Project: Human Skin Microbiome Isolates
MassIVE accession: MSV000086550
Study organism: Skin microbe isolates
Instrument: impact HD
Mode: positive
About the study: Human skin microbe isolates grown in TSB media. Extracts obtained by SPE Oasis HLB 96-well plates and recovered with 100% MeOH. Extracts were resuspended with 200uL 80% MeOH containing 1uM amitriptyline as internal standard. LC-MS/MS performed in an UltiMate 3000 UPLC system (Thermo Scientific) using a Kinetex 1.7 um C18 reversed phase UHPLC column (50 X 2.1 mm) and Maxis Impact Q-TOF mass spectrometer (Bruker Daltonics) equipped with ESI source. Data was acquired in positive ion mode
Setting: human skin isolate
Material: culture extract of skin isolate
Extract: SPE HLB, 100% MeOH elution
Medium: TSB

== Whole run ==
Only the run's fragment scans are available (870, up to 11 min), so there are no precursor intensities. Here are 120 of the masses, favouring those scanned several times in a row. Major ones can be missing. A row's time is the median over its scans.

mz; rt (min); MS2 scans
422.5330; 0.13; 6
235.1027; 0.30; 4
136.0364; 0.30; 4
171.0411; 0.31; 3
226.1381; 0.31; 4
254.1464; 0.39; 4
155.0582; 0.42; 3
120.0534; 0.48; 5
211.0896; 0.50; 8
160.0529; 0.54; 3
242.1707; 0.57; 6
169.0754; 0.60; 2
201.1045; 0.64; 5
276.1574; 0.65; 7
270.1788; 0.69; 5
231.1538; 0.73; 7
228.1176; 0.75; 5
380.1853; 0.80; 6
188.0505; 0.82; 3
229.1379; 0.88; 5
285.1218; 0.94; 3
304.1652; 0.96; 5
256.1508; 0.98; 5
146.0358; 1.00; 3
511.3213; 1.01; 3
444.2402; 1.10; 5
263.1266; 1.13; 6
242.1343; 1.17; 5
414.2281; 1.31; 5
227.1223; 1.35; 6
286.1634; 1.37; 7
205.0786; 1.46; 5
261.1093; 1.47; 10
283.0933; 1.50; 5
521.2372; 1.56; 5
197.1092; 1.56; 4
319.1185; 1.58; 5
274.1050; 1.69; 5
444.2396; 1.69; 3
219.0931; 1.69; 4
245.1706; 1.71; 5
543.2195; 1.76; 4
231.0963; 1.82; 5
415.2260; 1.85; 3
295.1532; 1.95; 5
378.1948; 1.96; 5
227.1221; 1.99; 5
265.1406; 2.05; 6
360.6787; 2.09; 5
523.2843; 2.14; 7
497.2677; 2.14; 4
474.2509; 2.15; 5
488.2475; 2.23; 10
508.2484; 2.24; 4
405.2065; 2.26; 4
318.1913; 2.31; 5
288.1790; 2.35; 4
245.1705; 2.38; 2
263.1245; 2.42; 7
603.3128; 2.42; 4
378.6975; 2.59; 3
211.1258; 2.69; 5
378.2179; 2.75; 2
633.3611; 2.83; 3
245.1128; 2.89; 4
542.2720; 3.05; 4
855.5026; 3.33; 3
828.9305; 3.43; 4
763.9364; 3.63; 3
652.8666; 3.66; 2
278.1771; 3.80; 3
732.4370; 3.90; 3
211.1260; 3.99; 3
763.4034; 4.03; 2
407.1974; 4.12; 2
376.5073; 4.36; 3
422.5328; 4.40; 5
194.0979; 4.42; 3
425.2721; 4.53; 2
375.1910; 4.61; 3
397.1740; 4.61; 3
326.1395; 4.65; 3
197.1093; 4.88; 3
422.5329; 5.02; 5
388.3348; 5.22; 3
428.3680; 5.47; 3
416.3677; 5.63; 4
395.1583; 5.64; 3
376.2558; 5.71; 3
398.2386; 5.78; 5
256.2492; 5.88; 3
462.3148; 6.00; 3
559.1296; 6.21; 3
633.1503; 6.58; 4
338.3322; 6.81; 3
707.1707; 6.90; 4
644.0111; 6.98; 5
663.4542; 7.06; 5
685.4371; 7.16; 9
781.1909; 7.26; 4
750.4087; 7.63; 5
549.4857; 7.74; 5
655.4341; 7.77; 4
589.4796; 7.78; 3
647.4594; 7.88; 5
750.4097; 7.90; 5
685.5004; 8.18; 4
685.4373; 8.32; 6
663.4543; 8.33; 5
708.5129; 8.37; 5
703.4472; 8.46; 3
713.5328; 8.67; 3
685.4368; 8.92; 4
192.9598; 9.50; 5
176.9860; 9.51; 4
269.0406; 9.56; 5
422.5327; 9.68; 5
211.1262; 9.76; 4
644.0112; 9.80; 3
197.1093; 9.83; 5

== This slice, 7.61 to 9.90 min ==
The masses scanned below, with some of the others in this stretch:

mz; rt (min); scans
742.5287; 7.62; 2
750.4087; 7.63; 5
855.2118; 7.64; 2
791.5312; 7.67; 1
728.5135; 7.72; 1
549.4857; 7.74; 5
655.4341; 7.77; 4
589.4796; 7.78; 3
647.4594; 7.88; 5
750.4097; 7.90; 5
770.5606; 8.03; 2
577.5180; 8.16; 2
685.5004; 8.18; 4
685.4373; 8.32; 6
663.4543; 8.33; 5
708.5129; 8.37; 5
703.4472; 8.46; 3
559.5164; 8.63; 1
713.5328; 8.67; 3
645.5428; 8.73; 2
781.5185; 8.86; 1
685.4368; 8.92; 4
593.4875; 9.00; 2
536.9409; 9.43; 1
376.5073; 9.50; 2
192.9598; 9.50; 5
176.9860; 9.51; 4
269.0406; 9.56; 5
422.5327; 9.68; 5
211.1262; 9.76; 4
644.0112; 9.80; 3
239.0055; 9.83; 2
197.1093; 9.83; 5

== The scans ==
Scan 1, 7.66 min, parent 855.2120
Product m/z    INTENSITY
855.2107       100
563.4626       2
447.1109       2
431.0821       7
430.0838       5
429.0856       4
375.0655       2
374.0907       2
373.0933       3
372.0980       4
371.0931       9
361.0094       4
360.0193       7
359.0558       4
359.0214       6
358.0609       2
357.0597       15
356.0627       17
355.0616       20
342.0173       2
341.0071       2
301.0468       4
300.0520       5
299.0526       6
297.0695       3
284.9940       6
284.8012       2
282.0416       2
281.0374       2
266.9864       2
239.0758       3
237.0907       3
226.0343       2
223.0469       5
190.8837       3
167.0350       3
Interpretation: Ion formula probably C42H40NaO18+. A better scan would help confirm this. Confidence 0.78.

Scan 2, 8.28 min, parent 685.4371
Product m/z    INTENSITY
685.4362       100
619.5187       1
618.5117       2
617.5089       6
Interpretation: Composition C42H63NaO4P+; not identified further. Another ion of the same compound would help confirm this.

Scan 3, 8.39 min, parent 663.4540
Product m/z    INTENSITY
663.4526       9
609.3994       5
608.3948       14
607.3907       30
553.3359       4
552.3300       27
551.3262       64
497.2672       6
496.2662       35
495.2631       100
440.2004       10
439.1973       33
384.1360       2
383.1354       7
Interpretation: Mass differences fit C4H8 to 607.3907. Composition C42H64O4P+; not identified further. A better scan would help confirm this.

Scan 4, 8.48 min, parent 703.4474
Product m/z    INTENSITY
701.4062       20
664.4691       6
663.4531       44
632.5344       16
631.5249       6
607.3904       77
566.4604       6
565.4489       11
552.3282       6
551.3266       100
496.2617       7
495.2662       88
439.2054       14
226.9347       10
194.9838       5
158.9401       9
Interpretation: Ion formula probably C42H65NaO5P+. Confidence 0.87.

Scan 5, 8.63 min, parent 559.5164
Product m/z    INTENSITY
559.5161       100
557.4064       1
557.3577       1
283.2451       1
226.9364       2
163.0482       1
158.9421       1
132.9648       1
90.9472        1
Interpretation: Reads as inorganic or metal-containing ion. A better scan would help confirm this. Confidence 0.78.

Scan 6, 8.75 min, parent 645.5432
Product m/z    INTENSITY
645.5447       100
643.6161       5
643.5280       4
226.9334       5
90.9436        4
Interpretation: Reads as inorganic or metal-containing ion. Confidence 0.65.

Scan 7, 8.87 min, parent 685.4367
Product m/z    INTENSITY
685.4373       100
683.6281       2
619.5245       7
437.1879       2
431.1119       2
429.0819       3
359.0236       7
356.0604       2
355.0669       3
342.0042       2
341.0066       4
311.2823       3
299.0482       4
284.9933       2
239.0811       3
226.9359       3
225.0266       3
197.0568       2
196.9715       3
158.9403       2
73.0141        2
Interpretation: Composition C42H63NaO4P+; not identified further. Another ion of the same compound would help confirm this.

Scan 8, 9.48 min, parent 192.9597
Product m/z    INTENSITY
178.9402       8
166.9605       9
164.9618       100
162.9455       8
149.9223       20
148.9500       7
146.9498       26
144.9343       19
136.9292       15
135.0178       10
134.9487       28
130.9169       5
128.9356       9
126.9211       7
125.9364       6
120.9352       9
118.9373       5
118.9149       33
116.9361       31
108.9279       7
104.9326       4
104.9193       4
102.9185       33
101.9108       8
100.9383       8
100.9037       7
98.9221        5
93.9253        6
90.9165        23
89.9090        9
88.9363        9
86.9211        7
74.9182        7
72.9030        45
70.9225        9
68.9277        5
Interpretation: Reads as inorganic or metal-containing ion. Confidence 0.80.

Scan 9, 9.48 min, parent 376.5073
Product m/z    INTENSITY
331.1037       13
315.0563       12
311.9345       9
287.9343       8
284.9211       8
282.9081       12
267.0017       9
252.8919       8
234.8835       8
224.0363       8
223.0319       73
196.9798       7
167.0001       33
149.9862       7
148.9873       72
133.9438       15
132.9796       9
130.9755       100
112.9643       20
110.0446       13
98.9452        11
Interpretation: Reads as inorganic or metal-containing ion. A better scan would help confirm this. Confidence 0.78.

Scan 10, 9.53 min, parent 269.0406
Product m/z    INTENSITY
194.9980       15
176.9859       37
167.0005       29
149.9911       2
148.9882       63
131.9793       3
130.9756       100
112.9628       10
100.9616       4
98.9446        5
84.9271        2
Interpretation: Reads as inorganic or metal-containing ion. Confidence 0.80.

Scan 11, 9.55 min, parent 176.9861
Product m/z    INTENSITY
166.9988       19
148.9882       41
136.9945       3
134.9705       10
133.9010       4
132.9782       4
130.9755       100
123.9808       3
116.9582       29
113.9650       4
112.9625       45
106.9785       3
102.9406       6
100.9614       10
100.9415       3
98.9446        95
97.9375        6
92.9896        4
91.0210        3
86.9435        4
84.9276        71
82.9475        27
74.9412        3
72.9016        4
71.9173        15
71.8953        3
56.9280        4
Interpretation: Reads as inorganic or metal-containing ion. Confidence 0.80.

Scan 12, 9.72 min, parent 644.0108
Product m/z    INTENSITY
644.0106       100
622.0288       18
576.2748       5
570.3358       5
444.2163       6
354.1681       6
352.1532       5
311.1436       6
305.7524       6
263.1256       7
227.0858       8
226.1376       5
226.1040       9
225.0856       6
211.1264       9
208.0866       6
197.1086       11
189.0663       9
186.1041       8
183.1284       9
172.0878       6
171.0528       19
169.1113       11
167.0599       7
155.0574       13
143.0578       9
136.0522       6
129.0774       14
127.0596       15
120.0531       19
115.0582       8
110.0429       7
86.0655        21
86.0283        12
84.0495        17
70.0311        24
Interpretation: Reads as inorganic or metal-containing ion. A better scan would help confirm this. Confidence 0.76.

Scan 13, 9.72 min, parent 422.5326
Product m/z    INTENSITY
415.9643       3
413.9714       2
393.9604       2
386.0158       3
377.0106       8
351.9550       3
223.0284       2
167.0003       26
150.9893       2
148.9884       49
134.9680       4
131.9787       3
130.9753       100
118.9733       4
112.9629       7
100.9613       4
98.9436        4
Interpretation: Reads as inorganic or metal-containing ion. Confidence 0.80.

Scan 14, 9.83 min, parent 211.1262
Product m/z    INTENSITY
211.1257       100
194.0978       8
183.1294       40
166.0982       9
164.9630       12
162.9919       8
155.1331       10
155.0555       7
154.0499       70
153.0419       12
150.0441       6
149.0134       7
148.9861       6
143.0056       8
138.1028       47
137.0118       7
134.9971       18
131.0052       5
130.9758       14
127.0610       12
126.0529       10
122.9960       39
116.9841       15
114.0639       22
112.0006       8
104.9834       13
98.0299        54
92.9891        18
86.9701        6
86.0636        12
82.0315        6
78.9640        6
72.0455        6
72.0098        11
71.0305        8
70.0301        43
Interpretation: No confident formula. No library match.

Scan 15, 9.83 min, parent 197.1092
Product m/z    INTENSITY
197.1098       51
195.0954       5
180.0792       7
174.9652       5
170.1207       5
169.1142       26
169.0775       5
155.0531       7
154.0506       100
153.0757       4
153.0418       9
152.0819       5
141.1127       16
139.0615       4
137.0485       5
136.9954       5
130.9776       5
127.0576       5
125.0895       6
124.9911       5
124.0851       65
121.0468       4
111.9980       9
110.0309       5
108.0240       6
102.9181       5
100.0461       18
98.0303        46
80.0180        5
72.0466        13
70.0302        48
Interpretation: Reads as inorganic or metal-containing ion. A better scan would help confirm this. Confidence 0.78.

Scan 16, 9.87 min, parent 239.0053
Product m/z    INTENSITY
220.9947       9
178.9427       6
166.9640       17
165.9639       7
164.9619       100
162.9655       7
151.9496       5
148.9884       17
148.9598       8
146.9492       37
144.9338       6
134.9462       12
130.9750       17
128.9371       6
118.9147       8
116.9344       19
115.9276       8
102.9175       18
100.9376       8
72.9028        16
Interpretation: Reads as inorganic or metal-containing ion. Confidence 0.80.

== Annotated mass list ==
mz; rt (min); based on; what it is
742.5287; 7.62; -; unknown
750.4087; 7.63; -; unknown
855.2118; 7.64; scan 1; tentatively C42H40NaO18+
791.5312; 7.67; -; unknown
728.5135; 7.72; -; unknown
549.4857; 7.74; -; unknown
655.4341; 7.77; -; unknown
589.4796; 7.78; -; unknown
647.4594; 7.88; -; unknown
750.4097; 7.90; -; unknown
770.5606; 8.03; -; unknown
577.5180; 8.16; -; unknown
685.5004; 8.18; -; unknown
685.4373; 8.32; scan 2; probably C42H63NaO4P+
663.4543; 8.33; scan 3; probably C42H64O4P+
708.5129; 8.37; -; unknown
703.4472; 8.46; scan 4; tentatively C42H65NaO5P+
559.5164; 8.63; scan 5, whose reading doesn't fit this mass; unknown
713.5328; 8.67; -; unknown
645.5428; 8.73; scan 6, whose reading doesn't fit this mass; unknown
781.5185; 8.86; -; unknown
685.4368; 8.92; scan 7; probably C42H63NaO4P+
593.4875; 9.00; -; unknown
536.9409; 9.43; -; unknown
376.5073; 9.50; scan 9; probably an inorganic or metal-containing ion
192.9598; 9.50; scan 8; probably an inorganic or metal-containing ion
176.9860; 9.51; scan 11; probably an inorganic or metal-containing ion
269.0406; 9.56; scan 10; probably an inorganic or metal-containing ion
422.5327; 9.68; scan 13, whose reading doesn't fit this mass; unknown
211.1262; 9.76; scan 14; unknown
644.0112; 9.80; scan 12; probably an inorganic or metal-containing ion
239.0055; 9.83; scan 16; probably an inorganic or metal-containing ion
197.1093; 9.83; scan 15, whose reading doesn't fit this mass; unknown